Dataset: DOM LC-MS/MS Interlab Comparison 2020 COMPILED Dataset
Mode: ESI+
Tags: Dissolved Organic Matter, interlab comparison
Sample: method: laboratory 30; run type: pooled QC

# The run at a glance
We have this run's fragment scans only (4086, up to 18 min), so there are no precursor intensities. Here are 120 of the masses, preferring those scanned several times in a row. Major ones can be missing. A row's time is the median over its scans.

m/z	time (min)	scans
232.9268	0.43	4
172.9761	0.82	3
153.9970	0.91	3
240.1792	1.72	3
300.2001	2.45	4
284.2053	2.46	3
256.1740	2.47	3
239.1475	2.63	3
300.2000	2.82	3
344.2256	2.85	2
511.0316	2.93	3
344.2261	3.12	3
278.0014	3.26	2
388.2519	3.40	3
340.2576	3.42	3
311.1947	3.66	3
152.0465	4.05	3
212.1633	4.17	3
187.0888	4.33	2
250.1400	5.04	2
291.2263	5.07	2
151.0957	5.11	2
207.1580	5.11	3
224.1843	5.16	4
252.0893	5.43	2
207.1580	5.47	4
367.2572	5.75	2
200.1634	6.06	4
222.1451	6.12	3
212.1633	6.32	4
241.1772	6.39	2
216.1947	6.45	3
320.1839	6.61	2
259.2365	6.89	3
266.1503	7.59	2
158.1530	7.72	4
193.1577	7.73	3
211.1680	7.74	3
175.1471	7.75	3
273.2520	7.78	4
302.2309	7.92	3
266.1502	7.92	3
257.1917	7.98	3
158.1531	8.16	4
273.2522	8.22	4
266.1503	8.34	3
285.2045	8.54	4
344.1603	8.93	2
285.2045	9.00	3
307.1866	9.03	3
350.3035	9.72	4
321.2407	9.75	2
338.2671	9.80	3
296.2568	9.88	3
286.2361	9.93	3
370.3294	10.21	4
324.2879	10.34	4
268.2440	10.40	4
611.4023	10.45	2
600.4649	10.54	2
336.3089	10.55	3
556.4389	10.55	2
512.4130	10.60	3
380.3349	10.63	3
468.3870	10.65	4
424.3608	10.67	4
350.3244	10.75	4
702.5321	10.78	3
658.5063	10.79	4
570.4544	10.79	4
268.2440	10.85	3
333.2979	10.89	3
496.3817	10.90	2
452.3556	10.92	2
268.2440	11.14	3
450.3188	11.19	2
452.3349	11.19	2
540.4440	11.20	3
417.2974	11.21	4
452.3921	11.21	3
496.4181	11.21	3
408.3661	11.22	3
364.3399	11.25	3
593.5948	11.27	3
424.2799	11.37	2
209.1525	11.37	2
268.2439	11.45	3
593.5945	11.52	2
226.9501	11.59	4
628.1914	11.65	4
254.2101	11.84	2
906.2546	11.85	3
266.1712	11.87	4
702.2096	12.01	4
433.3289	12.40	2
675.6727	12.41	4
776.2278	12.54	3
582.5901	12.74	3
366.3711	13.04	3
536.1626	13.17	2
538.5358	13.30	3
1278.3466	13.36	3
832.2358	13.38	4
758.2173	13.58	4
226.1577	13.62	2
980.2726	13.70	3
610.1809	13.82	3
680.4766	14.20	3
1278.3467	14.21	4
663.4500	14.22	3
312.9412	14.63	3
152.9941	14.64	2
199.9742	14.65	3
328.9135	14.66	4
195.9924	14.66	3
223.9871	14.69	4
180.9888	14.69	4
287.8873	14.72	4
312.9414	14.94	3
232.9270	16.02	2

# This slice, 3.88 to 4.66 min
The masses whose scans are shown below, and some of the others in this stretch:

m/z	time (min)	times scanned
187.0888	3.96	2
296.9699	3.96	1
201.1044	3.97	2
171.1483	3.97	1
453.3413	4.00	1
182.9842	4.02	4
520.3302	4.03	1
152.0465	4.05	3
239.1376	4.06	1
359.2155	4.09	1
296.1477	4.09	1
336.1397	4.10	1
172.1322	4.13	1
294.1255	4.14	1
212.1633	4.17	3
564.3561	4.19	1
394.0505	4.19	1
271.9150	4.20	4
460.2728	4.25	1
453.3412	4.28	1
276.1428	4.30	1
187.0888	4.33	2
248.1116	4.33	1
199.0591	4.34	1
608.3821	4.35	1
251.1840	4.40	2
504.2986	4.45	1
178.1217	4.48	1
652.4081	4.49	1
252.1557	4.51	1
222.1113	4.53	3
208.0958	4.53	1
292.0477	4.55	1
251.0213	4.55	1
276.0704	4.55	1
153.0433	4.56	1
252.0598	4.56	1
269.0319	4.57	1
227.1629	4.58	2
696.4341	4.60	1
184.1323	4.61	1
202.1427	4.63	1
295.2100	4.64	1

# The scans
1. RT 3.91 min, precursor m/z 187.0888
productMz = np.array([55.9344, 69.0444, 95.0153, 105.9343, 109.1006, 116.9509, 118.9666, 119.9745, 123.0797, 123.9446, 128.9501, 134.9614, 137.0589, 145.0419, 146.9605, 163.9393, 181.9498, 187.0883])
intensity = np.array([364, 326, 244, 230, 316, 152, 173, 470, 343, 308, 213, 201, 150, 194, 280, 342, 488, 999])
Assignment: Precursor loses C3H6 to 145.0419. By mass alone: 123.0797 C8H11O+, 109.1006 C8H13+, 69.0444 C3H5N2+.

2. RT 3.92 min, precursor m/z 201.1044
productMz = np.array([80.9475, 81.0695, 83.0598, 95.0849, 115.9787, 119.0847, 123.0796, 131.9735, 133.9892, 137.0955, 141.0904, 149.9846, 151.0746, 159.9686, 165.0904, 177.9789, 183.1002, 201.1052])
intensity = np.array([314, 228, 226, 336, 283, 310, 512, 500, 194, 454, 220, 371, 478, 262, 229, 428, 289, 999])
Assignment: By mass alone: 137.0955 C9H13O+, 123.0796 C8H11O+, 95.0849 C7H11+, 83.0598 C4H7N2+, 81.0695 C6H9+.

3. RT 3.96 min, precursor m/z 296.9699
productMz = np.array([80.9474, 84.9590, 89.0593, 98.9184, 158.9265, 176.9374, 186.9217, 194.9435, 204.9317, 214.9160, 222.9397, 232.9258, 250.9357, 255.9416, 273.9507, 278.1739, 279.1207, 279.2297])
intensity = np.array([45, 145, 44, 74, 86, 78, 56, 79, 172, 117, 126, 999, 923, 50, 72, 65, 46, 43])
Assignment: Reads as inorganic or metal-containing ion. Confidence 0.80.

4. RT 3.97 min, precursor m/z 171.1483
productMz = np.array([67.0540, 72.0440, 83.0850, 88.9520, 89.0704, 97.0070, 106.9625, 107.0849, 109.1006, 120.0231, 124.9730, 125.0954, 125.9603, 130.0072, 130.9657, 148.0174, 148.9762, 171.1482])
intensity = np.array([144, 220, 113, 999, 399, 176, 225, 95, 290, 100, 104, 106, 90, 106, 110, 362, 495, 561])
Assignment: Likely formula C9H18N2O ([M+H]+, ion C9H19N2O+). Some main peaks are unassigned, so the spectrum may be mixed.

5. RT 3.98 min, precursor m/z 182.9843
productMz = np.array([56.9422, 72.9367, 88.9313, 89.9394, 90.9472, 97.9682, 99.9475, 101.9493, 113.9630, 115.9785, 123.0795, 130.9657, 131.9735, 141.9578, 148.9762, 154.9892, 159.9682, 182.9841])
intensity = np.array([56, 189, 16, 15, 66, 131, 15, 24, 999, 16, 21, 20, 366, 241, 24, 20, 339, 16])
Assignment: Reads as inorganic or metal-containing ion. Confidence 0.80.

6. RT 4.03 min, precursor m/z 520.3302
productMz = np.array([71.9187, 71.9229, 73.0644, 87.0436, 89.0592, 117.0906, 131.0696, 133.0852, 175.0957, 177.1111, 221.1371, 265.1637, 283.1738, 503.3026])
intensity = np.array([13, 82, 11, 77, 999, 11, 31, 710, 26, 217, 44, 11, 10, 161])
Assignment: [M+NH4]+ of undecaethylene glycol (C22H46O12); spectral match. OCCOCCOCCOCCOCCOCCOCCOCCOCCOCCOCCO.
Fragment ions: 73.0644 C4H9O+; 87.0436 C4H7O2+; 89.0592 C4H9O2+ (*CCOCCO); 131.0696 C6H11O3+; 133.0852 C6H13O3+ (*CCOCCOCCO); 175.0957 C8H15O4+; 177.1111 C8H17O4+ (*CCOCCOCCOCCO); 221.1371 C10H21O5+ (*CCOCCOCCOCCOCCO); 503.3026 C22H47O12+

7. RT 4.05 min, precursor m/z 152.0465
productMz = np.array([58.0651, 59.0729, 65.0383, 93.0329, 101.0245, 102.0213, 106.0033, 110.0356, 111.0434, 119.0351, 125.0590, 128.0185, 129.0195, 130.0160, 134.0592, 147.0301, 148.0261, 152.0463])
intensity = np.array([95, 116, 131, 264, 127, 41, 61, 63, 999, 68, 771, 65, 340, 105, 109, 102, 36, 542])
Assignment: By mass alone: 111.0434 C6H7O2+, 93.0329 C6H5O+, 58.0651 C3H8N+.

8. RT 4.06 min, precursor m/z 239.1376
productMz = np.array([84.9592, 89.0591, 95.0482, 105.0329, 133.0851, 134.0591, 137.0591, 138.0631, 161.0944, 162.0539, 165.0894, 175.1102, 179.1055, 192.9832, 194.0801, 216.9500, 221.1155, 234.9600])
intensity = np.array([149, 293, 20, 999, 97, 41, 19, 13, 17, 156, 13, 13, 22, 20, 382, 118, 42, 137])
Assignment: Best ion formula, uncertain: C12H19N2O3+. This ion alone may not settle the call. Confidence 0.58.
Fragment ions: 105.0329 C7H5O+; 134.0591 C8H8NO+; 162.0539 C9H8NO2+; 194.0801 C10H12NO3+

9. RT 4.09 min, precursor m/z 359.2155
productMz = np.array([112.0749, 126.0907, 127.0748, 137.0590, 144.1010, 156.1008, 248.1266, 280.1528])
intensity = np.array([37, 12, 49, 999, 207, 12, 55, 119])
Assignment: Best ion formula, uncertain: C17H31N2O6+. Confidence 0.74.
Fragment ions: 127.0748 C7H11O2+; 137.0590 C8H9O2+; 144.1010 C7H14NO2+; 248.1266 C14H18NO3+; 280.1528 C15H22NO4+

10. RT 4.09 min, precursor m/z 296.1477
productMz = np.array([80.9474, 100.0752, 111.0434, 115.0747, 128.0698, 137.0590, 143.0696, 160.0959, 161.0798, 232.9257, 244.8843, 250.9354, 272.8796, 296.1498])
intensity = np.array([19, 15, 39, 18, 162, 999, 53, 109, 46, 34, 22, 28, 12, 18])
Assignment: Likely formula C15H21NO5 ([M+H]+, ion C15H22NO5+). Confidence 1.00.
Chance of each structure for C15H21NO5 [M+H]+: 0.17 COc1cc(CNC(=O)CCCCCC(=O)O)ccc1O (in silico); 0.83 none of these
Fragment ions: 128.0698 C6H10NO2+; 137.0590 C8H9O2+; 143.0696 C7H11O3+; 160.0959 C7H14NO3+; 161.0798 C7H13O4+; 296.1498 C15H22NO5+ precursor

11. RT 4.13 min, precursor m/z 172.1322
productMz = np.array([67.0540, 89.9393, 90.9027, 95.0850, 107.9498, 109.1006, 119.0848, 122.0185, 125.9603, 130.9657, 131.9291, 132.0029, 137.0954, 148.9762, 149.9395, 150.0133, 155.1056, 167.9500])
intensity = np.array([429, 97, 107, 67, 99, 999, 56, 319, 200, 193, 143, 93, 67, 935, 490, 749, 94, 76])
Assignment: Best ion formula, uncertain: C9H18NO2+. Some main peaks are unassigned, so the spectrum may be mixed.

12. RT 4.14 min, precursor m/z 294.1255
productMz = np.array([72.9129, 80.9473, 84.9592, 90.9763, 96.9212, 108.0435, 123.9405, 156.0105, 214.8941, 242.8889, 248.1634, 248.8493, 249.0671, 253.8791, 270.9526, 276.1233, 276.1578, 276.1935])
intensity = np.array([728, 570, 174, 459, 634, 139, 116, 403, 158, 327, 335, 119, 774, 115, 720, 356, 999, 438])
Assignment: Precursor loses C2H7N to 249.0671. By mass alone: 108.0435 C6H6NO+.

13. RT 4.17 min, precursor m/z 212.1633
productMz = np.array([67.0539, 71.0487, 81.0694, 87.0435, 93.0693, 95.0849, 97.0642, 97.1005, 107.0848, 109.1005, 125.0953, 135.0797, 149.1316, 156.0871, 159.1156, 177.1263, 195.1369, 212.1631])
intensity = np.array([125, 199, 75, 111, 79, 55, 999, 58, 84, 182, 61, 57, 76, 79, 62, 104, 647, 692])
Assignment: Composition C12H22NO2+; not identified further. Confidence 0.99.
Fragment ions: 67.0539 C5H7+; 71.0487 C4H7O+; 81.0694 C6H9+; 87.0435 C4H7O2+; 93.0693 C7H9+; 95.0849 C7H11+; 97.0642 C6H9O+; 97.1005 C7H13+; 107.0848 C8H11+; 109.1005 C8H13+; 125.0953 C8H13O+; 135.0797 C9H11O+; 149.1316 C11H17+; 159.1156 C12H15+; 177.1263 C12H17O+; 195.1369 C12H19O2+; 212.1631 C12H22NO2+ precursor

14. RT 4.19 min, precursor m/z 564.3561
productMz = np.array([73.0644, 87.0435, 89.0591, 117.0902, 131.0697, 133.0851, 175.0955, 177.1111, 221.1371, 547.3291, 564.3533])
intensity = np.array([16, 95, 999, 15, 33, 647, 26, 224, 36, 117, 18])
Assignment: dodecaethylene glycol, C24H50O13, [M+NH4]+, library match (level 2). SMILES OCCOCCOCCOCCOCCOCCOCCOCCOCCOCCOCCOCCO.
Fragment ions: 73.0644 C4H9O+; 87.0435 C4H7O2+; 89.0591 C4H9O2+ (*CCOCCO); 117.0902 C6H13O2+; 131.0697 C6H11O3+; 133.0851 C6H13O3+ (*CCOCCOCCO); 175.0955 C8H15O4+; 177.1111 C8H17O4+ (*CCOCCOCCOCCO); 221.1371 C10H21O5+ (*CCOCCOCCOCCOCCO); 547.3291 C24H51O13+; 564.3533 C24H54NO13+ precursor

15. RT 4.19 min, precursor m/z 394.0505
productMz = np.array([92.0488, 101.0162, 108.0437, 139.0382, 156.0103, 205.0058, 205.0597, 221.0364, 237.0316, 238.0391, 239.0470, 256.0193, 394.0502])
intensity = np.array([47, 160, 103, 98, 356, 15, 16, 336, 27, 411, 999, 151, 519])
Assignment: Level 4: C16H15N3O5S2 | [M+H]+.
Fragment ions: 92.0488 C6H6N+; 101.0162 C3H5N2S+; 108.0437 C6H6NO+; 139.0382 C7H7O3+; 156.0103 C6H6NO2S+; 221.0364 C10H9N2O2S+; 238.0391 C10H10N2O3S+•; 239.0470 C10H11N2O3S+; 256.0193 C9H10N3O2S2+; 394.0502 C16H16N3O5S2+ precursor

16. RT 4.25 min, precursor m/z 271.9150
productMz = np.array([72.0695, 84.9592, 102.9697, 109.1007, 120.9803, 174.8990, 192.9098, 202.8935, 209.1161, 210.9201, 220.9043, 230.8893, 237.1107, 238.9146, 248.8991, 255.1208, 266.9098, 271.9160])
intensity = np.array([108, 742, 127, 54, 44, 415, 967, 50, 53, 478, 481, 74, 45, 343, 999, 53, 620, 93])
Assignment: Reads as inorganic or metal-containing ion. Confidence 0.80.

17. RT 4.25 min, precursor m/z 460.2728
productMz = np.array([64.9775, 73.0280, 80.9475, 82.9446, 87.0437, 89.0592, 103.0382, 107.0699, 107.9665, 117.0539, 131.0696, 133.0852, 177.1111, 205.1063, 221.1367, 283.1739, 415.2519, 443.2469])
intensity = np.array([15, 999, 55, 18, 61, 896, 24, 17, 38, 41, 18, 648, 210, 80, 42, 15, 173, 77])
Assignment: Likely formula C19H38O11 ([M+NH4]+, ion C19H42NO11+). Confidence 0.96. Likely class: Carboxylic acids and derivatives.
Chance of each structure for C19H38O11 [M+NH4]+: 0.21 O=COCCOCCOCCOCCOCCOCCOCCOCCOCCO (in silico); 0.79 none of these
Fragment ions: 73.0280 C3H5O2+; 87.0437 C4H7O2+; 89.0592 C4H9O2+; 117.0539 C5H9O3+; 133.0852 C6H13O3+; 177.1111 C8H17O4+; 205.1063 C9H17O5+; 221.1367 C10H21O5+; 415.2519 C18H39O10+; 443.2469 C19H39O11+

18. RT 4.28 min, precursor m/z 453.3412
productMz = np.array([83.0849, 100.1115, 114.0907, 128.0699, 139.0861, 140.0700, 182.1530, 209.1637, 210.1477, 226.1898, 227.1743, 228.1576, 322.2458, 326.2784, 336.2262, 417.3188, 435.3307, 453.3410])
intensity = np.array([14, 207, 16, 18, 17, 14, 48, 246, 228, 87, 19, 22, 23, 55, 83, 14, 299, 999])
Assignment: Composition C24H45N4O4+; not identified further. Confidence 1.00.
Fragment ions: 83.0849 C6H11+; 100.1115 C6H14N+; 114.0907 C6H12NO+; 128.0699 C6H10NO2+; 139.0861 C7H11N2O+; 140.0700 C7H10NO2+; 182.1530 C11H20NO+; 209.1637 C12H21N2O+; 210.1477 C12H20NO2+; 226.1898 C12H24N3O+; 227.1743 C12H23N2O2+; 228.1576 C12H22NO3+; 326.2784 C18H36N3O2+; 336.2262 C18H30N3O3+; 417.3188 C24H41N4O2+; 435.3307 C24H43N4O3+; 453.3410 C24H45N4O4+ precursor

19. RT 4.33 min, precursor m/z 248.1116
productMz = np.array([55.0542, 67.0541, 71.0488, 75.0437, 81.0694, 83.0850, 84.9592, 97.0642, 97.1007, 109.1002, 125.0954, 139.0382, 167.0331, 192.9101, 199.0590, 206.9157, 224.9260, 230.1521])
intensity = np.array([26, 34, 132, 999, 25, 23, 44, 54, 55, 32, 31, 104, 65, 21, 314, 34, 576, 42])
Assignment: By mass alone: 97.1007 C7H13+, 97.0642 C6H9O+, 75.0437 C3H7O2+, 71.0488 C4H7O+.

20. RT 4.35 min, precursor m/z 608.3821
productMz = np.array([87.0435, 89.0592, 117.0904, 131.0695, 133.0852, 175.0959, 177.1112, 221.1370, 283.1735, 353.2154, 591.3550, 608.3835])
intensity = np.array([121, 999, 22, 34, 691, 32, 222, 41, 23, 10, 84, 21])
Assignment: [M+NH4]+ of C26H54O14. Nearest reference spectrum HO-PEG13-OH, OCCOCCOCCOCCOCCOCCOCCOCCOCCOCCOCCOCCOCCO; the fit is partial, so an isomer is as likely.
Fragment ions: 87.0435 C4H7O2+; 89.0592 C4H9O2+; 117.0904 C6H13O2+; 133.0852 C6H13O3+; 177.1112 C8H17O4+; 221.1370 C10H21O5+; 591.3550 C26H55O14+; 608.3835 C26H58NO14+ precursor

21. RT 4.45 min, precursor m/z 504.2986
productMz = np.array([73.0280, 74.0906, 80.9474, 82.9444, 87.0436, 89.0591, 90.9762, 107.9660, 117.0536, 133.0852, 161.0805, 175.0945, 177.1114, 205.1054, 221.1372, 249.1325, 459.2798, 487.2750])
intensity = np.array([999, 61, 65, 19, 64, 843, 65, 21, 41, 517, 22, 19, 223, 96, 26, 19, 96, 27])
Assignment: Likely formula C21H42O12 ([M+NH4]+, ion C21H46NO12+). Confidence 0.93.
Fragment ions: 73.0280 C3H5O2+; 87.0436 C4H7O2+; 89.0591 C4H9O2+; 117.0536 C5H9O3+; 133.0852 C6H13O3+; 177.1114 C8H17O4+; 205.1054 C9H17O5+

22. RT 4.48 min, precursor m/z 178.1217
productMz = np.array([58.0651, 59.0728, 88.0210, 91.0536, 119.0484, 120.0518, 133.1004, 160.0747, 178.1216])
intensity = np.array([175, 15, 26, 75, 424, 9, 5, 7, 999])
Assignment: Composition C11H16NO+; not identified further. Confidence 1.00.
Fragment ions: 58.0651 C3H8N+; 91.0536 C7H7+; 119.0484 C8H7O+; 178.1216 C11H16NO+ precursor

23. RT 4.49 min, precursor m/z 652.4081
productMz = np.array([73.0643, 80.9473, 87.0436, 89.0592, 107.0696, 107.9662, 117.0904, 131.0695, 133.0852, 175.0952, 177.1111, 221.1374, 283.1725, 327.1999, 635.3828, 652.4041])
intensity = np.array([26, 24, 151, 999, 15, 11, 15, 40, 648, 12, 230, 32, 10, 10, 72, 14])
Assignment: Level 3: C28H58O15 | [M+NH4]+ | HO-PEG14-OH or isomer | OCCOCCOCCOCCOCCOCCOCCOCCOCCOCCOCCOCCOCCOCCO.
Fragment ions: 73.0643 C4H9O+; 87.0436 C4H7O2+; 89.0592 C4H9O2+; 117.0904 C6H13O2+; 131.0695 C6H11O3+; 133.0852 C6H13O3+; 175.0952 C8H15O4+; 177.1111 C8H17O4+; 221.1374 C10H21O5+; 652.4041 C28H62NO15+ precursor

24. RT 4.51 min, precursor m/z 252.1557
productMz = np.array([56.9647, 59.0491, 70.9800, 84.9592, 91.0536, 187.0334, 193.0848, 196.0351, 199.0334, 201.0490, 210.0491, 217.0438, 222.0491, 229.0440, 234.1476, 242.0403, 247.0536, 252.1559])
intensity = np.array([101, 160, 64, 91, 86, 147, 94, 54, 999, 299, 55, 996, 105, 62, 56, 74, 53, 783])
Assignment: Composition C12H23NNaO3+; not identified further. This ion alone may not settle the call. Some main peaks are unassigned, so the spectrum may be mixed.

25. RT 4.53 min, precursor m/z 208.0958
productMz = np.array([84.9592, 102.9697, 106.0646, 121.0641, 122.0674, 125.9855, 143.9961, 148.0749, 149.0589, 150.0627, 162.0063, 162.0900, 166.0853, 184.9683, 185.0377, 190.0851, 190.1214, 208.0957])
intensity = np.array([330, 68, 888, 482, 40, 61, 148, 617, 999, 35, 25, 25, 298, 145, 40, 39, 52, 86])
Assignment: Likely formula C11H13NO3 ([M+H]+, ion C11H14NO3+). Confidence 0.84.
Chance of each structure for C11H13NO3 [M+H]+: 0.14 N-acetyl-2-phenylglycine methyl ester, COC(=O)C(NC(C)=O)c1ccccc1; 0.86 none of these
Fragment ions: 106.0646 C7H8N+; 121.0641 C8H9O+; 148.0749 C9H10NO+; 149.0589 C9H9O2+; 166.0853 C9H12NO2+; 208.0957 C11H14NO3+ precursor

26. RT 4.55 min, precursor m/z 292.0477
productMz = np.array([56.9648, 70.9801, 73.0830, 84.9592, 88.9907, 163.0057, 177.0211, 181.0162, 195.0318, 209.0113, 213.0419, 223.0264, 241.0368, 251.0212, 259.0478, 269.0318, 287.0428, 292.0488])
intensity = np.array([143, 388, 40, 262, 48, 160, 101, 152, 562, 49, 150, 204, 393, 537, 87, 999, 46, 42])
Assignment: Probably not a sample metabolite as such: calcium adduct ion, CaC12H14NO5+. Confidence 0.72.

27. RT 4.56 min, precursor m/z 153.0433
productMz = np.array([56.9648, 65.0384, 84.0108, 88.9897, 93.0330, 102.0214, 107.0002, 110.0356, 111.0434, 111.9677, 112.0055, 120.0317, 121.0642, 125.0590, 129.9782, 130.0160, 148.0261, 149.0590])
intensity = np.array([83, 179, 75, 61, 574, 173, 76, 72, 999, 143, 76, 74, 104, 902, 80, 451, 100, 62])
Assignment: By mass alone: 111.0434 C6H7O2+, 93.0330 C6H5O+.

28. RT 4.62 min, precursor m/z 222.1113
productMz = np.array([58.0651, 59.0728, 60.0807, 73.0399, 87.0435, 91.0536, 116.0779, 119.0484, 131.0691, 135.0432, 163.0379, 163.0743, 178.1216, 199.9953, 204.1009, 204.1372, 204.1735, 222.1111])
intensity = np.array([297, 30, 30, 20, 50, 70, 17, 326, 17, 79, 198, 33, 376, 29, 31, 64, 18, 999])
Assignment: Composition C12H16NO3+; not identified further. Confidence 1.00.
Chance of each structure for C12H16NO3 [M]+: 0.09 C[N+](C)(C)CC(=O)c1ccc(C(=O)O)cc1 (in silico); 0.07 C[N+](C)(C)C(C(=O)O)C(=O)c1ccccc1 (in silico); 0.84 none of these
Fragment ions: 58.0651 C3H8N+; 60.0807 C3H10N+; 87.0435 C4H7O2+; 91.0536 C7H7+; 119.0484 C8H7O+; 131.0691 C6H11O3+; 135.0432 C8H7O2+; 163.0379 C9H7O3+; 163.0743 C10H11O2+; 178.1216 C11H16NO+; 204.1009 C12H14NO2+; 222.1111 C12H16NO3+ precursor

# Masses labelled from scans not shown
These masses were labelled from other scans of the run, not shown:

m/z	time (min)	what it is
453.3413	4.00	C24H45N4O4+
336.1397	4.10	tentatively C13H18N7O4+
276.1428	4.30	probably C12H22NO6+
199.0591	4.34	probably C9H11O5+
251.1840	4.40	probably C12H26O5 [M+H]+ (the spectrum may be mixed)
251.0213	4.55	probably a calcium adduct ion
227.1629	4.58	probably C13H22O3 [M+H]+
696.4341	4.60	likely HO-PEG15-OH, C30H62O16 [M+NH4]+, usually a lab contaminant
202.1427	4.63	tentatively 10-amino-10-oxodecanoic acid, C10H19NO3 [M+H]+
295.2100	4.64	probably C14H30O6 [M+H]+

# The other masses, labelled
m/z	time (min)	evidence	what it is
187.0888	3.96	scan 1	unassigned
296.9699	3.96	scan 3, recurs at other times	probably an inorganic or metal-containing ion (perhaps background, or a peak's tail)
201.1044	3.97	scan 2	unassigned
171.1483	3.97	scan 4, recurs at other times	probably C9H18N2O [M+H]+ (the spectrum may be mixed) (perhaps background, or a peak's tail)
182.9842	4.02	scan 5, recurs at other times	probably an inorganic or metal-containing ion (perhaps background, or a peak's tail)
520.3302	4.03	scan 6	putatively undecaethylene glycol, C22H46O12 [M+NH4]+, usually a lab contaminant
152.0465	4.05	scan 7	unassigned
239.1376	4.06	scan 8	tentatively C12H19N2O3+
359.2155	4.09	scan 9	tentatively C17H31N2O6+
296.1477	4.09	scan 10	probably C15H21NO5 [M+H]+
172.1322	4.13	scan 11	tentatively C9H18NO2+ (the spectrum may be mixed)
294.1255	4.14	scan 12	unassigned
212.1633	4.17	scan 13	C12H22NO2+
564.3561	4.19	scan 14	putatively dodecaethylene glycol, C24H50O13 [M+NH4]+, usually a lab contaminant
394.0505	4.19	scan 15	probably C16H15N3O5S2 [M+H]+
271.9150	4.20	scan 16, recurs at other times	probably an inorganic or metal-containing ion (perhaps background, or a peak's tail)
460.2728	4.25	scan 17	probably C19H38O11 [M+NH4]+
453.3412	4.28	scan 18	C24H45N4O4+
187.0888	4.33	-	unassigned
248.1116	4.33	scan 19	unassigned
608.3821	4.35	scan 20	tentatively HO-PEG13-OH or an isomer, C26H54O14 [M+NH4]+, usually a lab contaminant
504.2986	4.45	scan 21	probably C21H42O12 [M+NH4]+
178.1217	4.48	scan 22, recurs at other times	C11H16NO+ (perhaps background, or a peak's tail)
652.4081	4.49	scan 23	tentatively HO-PEG14-OH or an isomer, C28H58O15 [M+NH4]+, usually a lab contaminant
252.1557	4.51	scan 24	probably C12H23NNaO3+ (the spectrum may be mixed)
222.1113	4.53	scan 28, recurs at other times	C12H16NO3+ (perhaps background, or a peak's tail)
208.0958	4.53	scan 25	probably C11H13NO3 [M+H]+
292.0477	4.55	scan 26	probably a calcium adduct ion
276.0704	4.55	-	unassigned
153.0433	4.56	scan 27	unassigned
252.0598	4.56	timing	probably [M+2Na-H]+ of the molecule that gives 208.0958 (C11H13NO3)
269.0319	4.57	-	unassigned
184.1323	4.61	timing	probably [M+H-H2O]+ of the molecule that gives 202.1427 (tentatively 10-amino-10-oxodecanoic acid)

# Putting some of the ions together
- At 4.53 min, 2 masses probably come from one molecule, C11H13NO3: 208.0958 [M+H]+ and 252.0598 [M+2Na-H]+.
- At 4.63 min, 2 masses probably come from one molecule, tentatively 10-amino-10-oxodecanoic acid (C10H19NO3): 202.1427 [M+H]+ and 184.1323 [M+H-H2O]+.